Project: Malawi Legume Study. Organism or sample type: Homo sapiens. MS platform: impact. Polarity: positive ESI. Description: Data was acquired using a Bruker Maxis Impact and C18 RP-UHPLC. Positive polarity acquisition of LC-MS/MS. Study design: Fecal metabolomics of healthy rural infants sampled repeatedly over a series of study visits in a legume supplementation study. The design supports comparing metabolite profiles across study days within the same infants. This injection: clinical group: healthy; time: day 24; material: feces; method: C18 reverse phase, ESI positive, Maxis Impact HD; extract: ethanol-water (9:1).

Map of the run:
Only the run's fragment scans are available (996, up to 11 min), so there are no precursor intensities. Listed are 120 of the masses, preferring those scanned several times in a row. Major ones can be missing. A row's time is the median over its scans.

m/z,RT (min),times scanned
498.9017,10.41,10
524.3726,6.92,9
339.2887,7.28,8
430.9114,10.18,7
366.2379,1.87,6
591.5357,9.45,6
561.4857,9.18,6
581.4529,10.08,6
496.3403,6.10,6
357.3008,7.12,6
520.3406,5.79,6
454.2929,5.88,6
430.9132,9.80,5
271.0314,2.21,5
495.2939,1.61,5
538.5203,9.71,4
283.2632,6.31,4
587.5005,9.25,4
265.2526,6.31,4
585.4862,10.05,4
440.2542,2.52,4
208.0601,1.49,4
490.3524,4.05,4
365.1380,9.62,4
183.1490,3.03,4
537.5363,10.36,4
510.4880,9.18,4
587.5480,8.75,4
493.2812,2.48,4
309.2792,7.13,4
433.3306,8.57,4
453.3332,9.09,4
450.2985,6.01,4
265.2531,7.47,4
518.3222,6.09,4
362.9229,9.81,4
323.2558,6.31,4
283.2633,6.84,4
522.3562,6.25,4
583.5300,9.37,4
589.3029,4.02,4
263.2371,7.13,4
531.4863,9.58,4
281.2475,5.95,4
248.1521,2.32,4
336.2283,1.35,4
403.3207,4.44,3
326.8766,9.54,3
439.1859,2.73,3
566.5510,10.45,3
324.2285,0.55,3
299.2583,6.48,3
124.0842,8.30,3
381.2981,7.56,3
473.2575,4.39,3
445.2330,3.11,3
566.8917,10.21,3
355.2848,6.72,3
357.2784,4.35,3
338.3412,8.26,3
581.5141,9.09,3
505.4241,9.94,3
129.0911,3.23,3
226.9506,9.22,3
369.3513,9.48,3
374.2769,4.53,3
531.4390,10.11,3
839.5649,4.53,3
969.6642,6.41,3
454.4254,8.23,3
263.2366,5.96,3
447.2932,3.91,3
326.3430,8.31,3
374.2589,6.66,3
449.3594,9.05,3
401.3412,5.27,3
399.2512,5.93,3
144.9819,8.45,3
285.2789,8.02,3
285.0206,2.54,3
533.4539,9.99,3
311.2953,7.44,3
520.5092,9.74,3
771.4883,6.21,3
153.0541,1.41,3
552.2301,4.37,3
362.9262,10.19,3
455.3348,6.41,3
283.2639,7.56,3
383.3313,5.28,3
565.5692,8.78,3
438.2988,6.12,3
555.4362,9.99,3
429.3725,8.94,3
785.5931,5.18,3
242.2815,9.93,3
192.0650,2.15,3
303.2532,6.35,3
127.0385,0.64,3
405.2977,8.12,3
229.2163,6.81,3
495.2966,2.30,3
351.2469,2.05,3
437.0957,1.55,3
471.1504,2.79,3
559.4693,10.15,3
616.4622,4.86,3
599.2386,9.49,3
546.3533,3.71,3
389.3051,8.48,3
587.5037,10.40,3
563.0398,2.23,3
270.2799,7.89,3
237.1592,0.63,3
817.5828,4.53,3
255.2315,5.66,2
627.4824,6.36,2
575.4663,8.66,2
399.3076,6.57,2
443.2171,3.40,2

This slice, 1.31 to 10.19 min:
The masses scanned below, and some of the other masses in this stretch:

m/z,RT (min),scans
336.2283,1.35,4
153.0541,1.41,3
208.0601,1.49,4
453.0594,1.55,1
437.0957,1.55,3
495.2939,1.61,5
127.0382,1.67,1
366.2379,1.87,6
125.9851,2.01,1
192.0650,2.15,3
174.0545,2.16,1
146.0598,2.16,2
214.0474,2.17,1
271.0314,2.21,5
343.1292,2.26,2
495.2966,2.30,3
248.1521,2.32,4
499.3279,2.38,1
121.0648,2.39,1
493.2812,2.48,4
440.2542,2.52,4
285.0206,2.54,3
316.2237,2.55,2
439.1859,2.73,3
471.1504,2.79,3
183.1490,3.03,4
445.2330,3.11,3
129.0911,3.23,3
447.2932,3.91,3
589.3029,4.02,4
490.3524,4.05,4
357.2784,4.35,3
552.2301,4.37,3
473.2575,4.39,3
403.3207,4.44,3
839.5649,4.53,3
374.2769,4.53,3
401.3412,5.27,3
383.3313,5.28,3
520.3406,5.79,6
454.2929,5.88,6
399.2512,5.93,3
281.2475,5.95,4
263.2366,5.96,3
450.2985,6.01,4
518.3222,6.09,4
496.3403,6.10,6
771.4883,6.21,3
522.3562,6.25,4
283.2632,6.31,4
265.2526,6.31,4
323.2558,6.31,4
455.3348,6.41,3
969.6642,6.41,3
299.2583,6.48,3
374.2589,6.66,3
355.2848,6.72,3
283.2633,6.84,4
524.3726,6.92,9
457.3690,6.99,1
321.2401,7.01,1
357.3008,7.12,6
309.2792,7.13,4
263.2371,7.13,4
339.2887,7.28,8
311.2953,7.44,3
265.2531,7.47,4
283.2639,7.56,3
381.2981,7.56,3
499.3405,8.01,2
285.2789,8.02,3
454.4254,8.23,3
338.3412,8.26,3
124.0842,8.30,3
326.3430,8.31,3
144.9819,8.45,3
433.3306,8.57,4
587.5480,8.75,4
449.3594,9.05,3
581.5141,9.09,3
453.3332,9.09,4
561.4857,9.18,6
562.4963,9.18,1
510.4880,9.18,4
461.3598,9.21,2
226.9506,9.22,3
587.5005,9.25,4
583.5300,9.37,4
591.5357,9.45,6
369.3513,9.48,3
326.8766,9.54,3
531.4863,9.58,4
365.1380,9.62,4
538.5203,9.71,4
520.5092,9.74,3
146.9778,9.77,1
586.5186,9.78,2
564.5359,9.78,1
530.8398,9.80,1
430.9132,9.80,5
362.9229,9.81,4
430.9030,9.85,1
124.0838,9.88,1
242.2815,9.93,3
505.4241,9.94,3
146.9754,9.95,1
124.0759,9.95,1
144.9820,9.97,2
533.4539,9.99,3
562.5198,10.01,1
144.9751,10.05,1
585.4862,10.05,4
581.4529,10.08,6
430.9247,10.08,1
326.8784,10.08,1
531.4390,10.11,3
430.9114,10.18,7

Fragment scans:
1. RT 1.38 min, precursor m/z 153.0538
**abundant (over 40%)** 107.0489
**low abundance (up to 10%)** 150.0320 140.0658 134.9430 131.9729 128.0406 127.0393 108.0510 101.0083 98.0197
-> Ion C8H9O3+, likely [M+H]+ of C8H8O3; structure open. This scan alone may not settle the call. Estimated probability 0.88.
Peak assignments:
- 107.0489 C7H7O+
- 127.0393 C6H7O3+
Ranked candidates for C8H8O3 [M+H]+:
- 4-hydroxyphenylacetic acid, O=C(O)Cc1ccc(O)cc1, p=0.07
- Phenoxyacetic acid, O=C(O)COc1ccccc1, p=0.06
- 3-Hydroxyphenylacetic acid, O=C(O)Cc1cccc(O)c1, p=0.05
- Mandelic acid, O=C(O)C(O)c1ccccc1, p=0.03
- something else, p=0.79

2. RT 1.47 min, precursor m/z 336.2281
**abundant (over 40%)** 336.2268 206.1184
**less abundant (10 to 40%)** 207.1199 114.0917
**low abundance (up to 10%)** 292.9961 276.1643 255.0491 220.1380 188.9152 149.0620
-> Tentative composition C18H30N3O3+. Estimated probability 0.57.
Peak assignments:
- 114.0917 C6H12NO+
- 206.1184 C12H16NO2+
- 336.2268 C18H30N3O3+ (precursor)

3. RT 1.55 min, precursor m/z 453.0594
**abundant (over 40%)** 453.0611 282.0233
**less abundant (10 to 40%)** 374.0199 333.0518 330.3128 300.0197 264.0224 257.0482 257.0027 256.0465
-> Candidate ion formulas, none certain: C18H17N2O10S+, score 0.16. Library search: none.

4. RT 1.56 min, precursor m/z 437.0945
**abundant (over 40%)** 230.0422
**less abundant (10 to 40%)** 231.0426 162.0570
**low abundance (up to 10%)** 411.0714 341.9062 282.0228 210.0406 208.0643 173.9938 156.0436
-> Tentative composition C20H18N2NaO8+. This scan alone may not settle the call. Estimated probability 0.81.
Peak assignments:
- 210.0406 C9H8NO5+
- 230.0422 C10H9NNaO4+
- 282.0228 C9H9NNaO8+

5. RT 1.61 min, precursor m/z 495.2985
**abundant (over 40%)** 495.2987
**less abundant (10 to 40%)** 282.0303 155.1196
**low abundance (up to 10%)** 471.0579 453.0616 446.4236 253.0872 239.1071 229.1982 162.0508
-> Formula: undetermined. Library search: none.

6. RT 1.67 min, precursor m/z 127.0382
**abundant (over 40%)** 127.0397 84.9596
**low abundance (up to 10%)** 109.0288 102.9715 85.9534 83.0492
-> Tentative composition C6H7O3+. This scan alone may not settle the call.

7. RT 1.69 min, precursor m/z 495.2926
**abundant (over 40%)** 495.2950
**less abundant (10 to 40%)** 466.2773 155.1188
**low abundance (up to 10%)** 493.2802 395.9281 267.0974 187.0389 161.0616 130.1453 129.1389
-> Fragments with one fitting formula: 155.1188 C8H15N2O+, 129.1389 C7H17N2+. Formula: undetermined. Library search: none.

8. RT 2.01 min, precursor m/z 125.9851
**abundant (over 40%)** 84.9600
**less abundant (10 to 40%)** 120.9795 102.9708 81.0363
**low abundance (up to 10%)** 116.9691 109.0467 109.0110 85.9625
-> Reads as calcium adduct ion (CaC3H4NO2+). Estimated probability 0.65.

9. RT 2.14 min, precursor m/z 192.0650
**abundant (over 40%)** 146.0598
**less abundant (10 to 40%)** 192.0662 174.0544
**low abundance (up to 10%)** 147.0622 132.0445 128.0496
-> Likely (2-oxo-2,3-dihydro-1H-indol-3-yl)acetic acid, O=C(O)CC1C(O)=Nc2ccccc21 (C10H9NO3, [M+H]+). Estimated probability 0.78. Likely class: Indoles and derivatives.
Peak assignments:
- 128.0496 C9H6N+
- 132.0445 C8H6NO+ (*C1C(O)=Nc2ccccc21)
- 146.0598 C9H8NO+
- 174.0544 C10H8NO2+
- 192.0662 C10H10NO3+ (precursor)
Ranked candidates for C10H9NO3 [M+H]+:
- (2-oxo-2,3-dihydro-1H-indol-3-yl)acetic acid, O=C(O)CC1C(O)=Nc2ccccc21, p=0.78
- 4-hydroxy-1,2-dihydroquinoline-2-carboxylic acid, O=C(O)C1C=C(O)c2ccccc2N1, p=0.03
- something else, p=0.19

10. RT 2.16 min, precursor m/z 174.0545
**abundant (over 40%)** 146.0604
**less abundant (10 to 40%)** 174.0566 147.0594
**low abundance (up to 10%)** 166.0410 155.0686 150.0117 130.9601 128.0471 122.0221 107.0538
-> Comes out with scan 9, and together they fit one molecule, C10H9NO3, as [M+H]+ there and [M+H-H2O]+ here. So this ion is probably C10H8NO2+.
Peak assignments:
- 146.0604 C9H8NO+
- 174.0566 C10H8NO2+ (precursor)
Ranked candidates:
- (2-oxo-2,3-dihydro-1H-indol-3-yl)acetic acid, O=C(O)CC1C(O)=Nc2ccccc21 as [M+H-H2O]+, p=0.07
- N-Phenylmaleimide, O=C1C=CC(=O)N1c1ccccc1 as [M+H]+, p=0.03
- something else, p=0.90

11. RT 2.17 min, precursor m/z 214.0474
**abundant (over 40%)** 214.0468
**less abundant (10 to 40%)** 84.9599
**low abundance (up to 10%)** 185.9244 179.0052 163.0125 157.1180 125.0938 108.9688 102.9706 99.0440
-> Appears at about the same time as scan 9, and the two masses fit one molecule, C10H9NO3, as [M+H]+ there and [M+Na]+ here. So this ion is probably C10H9NNaO3+.

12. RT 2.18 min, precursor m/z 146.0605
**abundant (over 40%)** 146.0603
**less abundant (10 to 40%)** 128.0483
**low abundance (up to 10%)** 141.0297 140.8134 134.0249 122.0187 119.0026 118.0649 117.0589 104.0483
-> Ion formula C9H8NO+; adduct and structure open. This scan alone may not settle the call.

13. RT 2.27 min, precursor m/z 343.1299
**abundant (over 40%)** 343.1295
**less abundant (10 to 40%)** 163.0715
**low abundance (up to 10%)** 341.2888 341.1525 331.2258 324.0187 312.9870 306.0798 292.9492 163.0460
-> Tentative composition C18H19N2O5+. This scan alone may not settle the call.

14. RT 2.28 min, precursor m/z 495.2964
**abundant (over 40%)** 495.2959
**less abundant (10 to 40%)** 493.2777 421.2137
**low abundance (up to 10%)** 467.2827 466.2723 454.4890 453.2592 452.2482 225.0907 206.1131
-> Ion formula C28H39N4O4+; adduct and structure open. This scan alone may not settle the call.

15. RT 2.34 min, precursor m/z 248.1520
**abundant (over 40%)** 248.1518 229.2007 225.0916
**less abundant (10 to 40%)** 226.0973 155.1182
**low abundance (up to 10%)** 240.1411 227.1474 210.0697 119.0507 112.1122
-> Fragments with one fitting formula: 112.1122 C7H14N+. Formula: undetermined. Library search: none.

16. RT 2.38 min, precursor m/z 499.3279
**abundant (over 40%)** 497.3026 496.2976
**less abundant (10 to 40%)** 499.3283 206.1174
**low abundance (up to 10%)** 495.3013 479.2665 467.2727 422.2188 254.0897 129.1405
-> Tentative composition C28H43N4O4+. This scan alone may not settle the call. Much of the strong signal is not assigned to this ion.

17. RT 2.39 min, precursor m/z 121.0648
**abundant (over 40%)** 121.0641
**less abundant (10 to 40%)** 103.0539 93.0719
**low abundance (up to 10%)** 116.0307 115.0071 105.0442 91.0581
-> Ion formula C8H9O+; adduct and structure open. This scan alone may not settle the call.

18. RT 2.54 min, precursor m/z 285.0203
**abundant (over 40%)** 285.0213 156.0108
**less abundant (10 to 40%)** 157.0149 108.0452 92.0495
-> Likely Sulfachloropyridazine, Nc1ccc(S(=O)(=O)Nc2ccc(Cl)nn2)cc1 (C10H9ClN4O2S, [M+H]+). Estimated probability 0.88. Likely class: Benzene and substituted derivatives.
Peak assignments:
- 92.0495 C6H6N+ (*c1ccc(N)cc1)
- 108.0452 C6H6NO+
- 285.0213 C10H10ClN4O2S+ (precursor)
Ranked candidates for C10H9ClN4O2S [M+H]+:
- Sulfachloropyridazine, Nc1ccc(S(=O)(=O)Nc2ccc(Cl)nn2)cc1, p=0.88
- Sulfaclozine, Nc1ccc(S(=O)(=O)Nc2cncc(Cl)n2)cc1, p=0.04
- something else, p=0.08

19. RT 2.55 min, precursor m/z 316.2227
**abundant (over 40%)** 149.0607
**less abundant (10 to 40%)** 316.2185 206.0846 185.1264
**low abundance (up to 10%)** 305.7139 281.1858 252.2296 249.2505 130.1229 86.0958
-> Ion C15H30N3O4+, likely [M+H]+ of C15H29N3O4; structure open. This scan alone may not settle the call. Estimated probability 0.90.
Peak assignments:
- 86.0958 C5H12N+
- 130.1229 C7H16NO+
- 149.0607 C9H9O2+
- 281.1858 C15H25N2O3+
Ranked candidates for C15H29N3O4 [M+H]+:
- Ala-Leu-Leu, CC(C)CC(NC(=O)C(CC(C)C)NC(=O)C(C)N)C(=O)O, p=0.10
- Ala-Leu-Ile, CCC(C)C(NC(=O)C(CC(C)C)NC(=O)C(C)N)C(=O)O, p=0.04
- Ala-Ile-Ile, CCC(C)C(NC(=O)C(NC(=O)C(C)N)C(C)CC)C(=O)O, p=0.03
- Ala-Ile-Leu, CCC(C)C(NC(=O)C(C)N)C(=O)NC(CC(C)C)C(=O)O, p=0.03
- something else, p=0.80

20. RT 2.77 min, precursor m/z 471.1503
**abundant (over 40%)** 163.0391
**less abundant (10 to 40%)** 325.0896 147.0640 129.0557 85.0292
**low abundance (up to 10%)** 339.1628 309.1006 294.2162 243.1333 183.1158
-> Ion C21H27O12+, likely [M+H]+ of C21H26O12; structure open. Estimated probability 0.78.
Peak assignments:
- 85.0292 C4H5O2+
- 129.0557 C6H9O3+
- 163.0391 C9H7O3+

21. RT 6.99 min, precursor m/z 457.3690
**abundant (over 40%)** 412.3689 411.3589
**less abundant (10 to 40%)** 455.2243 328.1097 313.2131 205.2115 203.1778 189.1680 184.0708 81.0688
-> Ion formula C30H49O3+; adduct and structure open. This scan alone may not settle the call.

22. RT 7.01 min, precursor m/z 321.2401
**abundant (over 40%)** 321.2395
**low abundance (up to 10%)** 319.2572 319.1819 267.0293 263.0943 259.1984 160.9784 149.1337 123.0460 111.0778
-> Ion formula C18H34NaO3+; adduct and structure open. This ion alone may not settle the call.

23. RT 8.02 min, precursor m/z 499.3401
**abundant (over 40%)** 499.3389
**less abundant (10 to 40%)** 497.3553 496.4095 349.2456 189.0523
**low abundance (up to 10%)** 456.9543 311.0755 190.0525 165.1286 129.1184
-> Fragments with one fitting formula: 165.1286 C11H17O+. Formula: undetermined. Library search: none.

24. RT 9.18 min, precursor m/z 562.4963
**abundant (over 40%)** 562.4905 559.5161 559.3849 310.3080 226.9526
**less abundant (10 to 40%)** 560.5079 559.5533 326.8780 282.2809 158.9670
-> Formula: undetermined. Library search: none.

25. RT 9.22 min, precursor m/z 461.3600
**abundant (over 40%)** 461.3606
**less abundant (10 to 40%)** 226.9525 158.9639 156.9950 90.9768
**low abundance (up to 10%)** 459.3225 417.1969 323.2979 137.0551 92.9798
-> Tentative composition C29H49O4+. This scan alone may not settle the call. Much of the strong signal is not assigned to this ion.

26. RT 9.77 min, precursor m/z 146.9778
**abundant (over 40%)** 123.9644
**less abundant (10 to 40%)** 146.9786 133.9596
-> Likely inorganic or metal-containing ion. Estimated probability 0.80.

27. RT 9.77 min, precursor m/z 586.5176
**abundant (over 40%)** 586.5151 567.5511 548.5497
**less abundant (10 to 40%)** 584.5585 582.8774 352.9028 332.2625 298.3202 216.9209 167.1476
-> Ion formula C36H69NNaO3+; adduct and structure open. This ion alone may not settle the call. Much of the strong signal is not assigned to this ion.

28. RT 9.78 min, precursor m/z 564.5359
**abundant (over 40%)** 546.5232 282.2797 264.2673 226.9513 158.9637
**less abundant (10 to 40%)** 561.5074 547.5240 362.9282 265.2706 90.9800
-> The fragments point to ceramide: Cer 18:1;O2/18:1, C36H69NO3, [M+H]+.
Peak assignments:
- 282.2797 C18H36NO+
- 546.5232 C36H68NO2+

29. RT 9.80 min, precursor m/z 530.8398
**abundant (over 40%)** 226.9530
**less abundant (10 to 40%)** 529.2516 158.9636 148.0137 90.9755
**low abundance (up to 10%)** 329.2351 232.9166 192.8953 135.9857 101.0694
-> Likely inorganic or metal-containing ion. This scan alone may not settle the call. Estimated probability 0.64.

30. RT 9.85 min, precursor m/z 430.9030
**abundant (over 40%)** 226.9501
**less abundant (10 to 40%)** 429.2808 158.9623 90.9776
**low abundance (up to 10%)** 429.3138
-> Likely inorganic or metal-containing ion. Estimated probability 0.80.

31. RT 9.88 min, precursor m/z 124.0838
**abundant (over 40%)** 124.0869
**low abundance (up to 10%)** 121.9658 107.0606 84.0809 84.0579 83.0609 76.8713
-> Formula: undetermined. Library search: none.

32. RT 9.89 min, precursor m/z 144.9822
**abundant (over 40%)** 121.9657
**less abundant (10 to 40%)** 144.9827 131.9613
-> Likely inorganic or metal-containing ion. Estimated probability 0.80.

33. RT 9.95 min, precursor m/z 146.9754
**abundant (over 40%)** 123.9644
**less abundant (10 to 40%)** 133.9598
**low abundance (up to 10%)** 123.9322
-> Likely inorganic or metal-containing ion. Estimated probability 0.80.

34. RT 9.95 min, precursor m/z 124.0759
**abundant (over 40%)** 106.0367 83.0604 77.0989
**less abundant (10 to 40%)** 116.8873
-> Ion formula C7H10NO+; adduct and structure open.

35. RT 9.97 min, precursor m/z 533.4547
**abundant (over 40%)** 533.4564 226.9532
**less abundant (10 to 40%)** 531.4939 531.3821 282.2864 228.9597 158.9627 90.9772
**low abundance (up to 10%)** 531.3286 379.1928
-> Ion formula C32H62NaO4+; adduct and structure open. This ion alone may not settle the call. Much of the strong signal is not assigned to this ion.

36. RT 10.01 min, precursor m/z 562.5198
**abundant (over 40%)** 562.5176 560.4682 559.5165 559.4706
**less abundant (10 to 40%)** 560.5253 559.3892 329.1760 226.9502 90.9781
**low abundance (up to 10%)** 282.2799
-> Tentative composition C36H68NO3+. This scan alone may not settle the call. Much of the strong signal is not assigned to this ion.

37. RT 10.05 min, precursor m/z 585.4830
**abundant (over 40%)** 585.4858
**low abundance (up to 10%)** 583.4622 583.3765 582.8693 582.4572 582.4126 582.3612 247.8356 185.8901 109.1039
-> Tentative composition C36H66NaO4+. This scan alone may not settle the call.

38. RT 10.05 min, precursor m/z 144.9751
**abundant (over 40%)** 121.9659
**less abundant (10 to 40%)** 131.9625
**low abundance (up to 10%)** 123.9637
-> Likely inorganic or metal-containing ion. This scan alone may not settle the call. Estimated probability 0.77.

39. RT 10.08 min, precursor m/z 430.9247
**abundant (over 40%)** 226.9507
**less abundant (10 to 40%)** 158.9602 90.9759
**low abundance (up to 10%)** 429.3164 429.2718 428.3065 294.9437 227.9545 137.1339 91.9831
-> Likely inorganic or metal-containing ion. Estimated probability 0.80.

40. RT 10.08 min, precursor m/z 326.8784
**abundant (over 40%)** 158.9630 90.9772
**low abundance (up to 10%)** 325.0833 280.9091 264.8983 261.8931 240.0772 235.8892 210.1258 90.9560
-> Reads as salt cluster ion (C2H6O6Cl2Na4K+). Estimated probability 0.97.

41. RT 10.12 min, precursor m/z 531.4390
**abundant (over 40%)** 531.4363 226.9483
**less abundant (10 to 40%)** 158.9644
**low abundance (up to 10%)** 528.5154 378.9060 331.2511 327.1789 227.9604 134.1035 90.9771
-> Tentative composition C32H60NaO4+. This ion alone may not settle the call.

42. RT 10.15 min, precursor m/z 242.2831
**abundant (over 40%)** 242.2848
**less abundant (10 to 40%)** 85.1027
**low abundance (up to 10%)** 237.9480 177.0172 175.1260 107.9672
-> Ion formula C16H36N+; adduct and structure open. This scan alone may not settle the call.

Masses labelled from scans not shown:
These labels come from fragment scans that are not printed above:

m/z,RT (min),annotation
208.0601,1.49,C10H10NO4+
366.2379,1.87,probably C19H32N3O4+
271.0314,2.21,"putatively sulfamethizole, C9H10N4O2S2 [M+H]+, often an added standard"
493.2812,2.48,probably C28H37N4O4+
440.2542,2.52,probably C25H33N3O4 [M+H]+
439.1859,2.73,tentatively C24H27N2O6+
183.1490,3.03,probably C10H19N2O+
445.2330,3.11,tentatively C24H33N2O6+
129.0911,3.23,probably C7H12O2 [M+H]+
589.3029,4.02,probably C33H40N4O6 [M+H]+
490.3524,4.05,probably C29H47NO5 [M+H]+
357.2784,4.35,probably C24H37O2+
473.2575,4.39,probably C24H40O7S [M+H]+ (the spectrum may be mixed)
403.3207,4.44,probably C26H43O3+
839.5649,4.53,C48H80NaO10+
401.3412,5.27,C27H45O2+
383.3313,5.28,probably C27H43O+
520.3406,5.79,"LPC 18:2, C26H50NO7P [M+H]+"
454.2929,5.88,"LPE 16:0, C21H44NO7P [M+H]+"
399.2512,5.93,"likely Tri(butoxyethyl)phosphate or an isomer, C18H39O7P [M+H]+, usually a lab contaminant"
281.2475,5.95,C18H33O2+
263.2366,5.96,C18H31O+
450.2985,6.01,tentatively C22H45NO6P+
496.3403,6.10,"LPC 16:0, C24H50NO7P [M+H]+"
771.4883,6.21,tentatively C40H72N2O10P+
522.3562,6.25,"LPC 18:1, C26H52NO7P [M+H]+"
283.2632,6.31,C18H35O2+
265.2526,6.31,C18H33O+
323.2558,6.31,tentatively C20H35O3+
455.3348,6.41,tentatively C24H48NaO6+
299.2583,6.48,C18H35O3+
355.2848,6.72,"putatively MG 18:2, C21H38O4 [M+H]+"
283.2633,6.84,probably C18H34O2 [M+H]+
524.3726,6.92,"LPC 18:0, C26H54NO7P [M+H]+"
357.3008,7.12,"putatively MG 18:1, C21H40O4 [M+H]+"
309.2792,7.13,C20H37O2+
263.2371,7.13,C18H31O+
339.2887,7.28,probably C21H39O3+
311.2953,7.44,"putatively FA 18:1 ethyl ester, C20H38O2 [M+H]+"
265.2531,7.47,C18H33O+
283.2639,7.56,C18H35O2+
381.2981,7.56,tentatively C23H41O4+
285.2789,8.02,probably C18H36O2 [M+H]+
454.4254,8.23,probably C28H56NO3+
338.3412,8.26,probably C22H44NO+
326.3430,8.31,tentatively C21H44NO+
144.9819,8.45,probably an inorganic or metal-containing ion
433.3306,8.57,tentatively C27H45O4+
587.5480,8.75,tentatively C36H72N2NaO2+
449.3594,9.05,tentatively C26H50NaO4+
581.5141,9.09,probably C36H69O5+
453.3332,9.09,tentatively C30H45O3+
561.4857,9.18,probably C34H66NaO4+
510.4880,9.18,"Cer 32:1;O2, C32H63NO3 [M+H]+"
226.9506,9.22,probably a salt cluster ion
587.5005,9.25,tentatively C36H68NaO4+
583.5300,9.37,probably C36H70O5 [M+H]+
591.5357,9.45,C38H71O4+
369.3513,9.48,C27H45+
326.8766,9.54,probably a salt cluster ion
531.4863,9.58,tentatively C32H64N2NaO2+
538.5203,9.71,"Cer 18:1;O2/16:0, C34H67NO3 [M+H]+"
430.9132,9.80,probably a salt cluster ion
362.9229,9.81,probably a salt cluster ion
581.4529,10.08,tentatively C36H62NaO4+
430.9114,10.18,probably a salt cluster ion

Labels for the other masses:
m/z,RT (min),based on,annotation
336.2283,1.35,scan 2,tentatively C18H30N3O3+
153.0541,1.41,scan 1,probably C8H8O3 [M+H]+
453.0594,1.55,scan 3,no label
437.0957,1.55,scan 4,tentatively C20H18N2NaO8+
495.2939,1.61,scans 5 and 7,no label
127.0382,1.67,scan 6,tentatively C6H7O3+
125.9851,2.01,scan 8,probably a calcium adduct ion
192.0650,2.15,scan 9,"likely (2-oxo-2,3-dihydro-1H-indol-3-yl)acetic acid, C10H9NO3 [M+H]+"
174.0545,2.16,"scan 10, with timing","probably [M+H-H2O]+ of the molecule that gives 192.0650 (likely (2-oxo-2,3-dihydro-1H-indol-3-yl)acetic acid)"
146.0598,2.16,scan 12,probably C9H8NO+
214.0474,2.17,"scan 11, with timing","probably [M+Na]+ of the molecule that gives 192.0650 (likely (2-oxo-2,3-dihydro-1H-indol-3-yl)acetic acid)"
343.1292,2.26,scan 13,tentatively C18H19N2O5+
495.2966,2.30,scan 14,probably C28H39N4O4+
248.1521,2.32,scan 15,no label
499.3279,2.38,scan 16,tentatively C28H43N4O4+ (the spectrum may be mixed)
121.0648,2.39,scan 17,probably C8H9O+
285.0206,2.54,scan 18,"likely Sulfachloropyridazine, C10H9ClN4O2S [M+H]+, often an added standard"
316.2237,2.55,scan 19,probably C15H29N3O4 [M+H]+
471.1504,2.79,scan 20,probably C21H26O12 [M+H]+
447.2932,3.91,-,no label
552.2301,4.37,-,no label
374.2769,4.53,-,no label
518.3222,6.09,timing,probably [M+Na]+ of the molecule that gives 496.3403 (LPC 16:0)
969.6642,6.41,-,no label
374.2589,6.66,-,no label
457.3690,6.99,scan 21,probably C30H49O3+
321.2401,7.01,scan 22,probably C18H34NaO3+
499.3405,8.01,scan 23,no label
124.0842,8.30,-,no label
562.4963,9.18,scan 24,no label
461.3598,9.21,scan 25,tentatively C29H49O4+ (the spectrum may be mixed)
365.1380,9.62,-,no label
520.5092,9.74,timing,probably [M+H-H2O]+ of the molecule that gives 538.5203 (Cer 18:1;O2/16:0)
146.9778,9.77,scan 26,probably an inorganic or metal-containing ion
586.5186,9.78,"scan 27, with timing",probably [M+Na]+ of the molecule that gives 564.5359 (Cer 18:1;O2/18:1)
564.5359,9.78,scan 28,"Cer 18:1;O2/18:1, C36H69NO3 [M+H]+"
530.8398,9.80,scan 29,probably an inorganic or metal-containing ion
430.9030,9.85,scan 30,probably an inorganic or metal-containing ion
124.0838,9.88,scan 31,no label
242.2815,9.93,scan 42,probably C16H36N+
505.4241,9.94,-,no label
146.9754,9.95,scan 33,probably an inorganic or metal-containing ion
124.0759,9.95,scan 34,probably C7H10NO+
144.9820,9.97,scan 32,probably an inorganic or metal-containing ion
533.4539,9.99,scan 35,probably C32H62NaO4+ (the spectrum may be mixed)
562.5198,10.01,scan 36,tentatively C36H68NO3+ (the spectrum may be mixed)
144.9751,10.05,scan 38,probably an inorganic or metal-containing ion
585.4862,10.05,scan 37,tentatively C36H66NaO4+
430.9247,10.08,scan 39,probably an inorganic or metal-containing ion
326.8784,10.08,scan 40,probably a salt cluster ion
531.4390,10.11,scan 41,tentatively C32H60NaO4+

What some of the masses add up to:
- At 2.15 min, 3 masses probably come from one molecule, likely (2-oxo-2,3-dihydro-1H-indol-3-yl)acetic acid (C10H9NO3): 192.0650 [M+H]+, 214.0474 [M+Na]+ and 174.0545 [M+H-H2O]+.
- At 6.10 min, 2 masses probably come from one molecule, LPC 16:0 (C24H50NO7P): 496.3403 [M+H]+ and 518.3222 [M+Na]+.
- At 9.71 min, 2 masses probably come from one molecule, Cer 18:1;O2/16:0 (C34H67NO3): 538.5203 [M+H]+ and 520.5092 [M+H-H2O]+.
- At 9.78 min, 2 masses probably come from one molecule, Cer 18:1;O2/18:1 (C36H69NO3): 564.5359 [M+H]+ and 586.5186 [M+Na]+.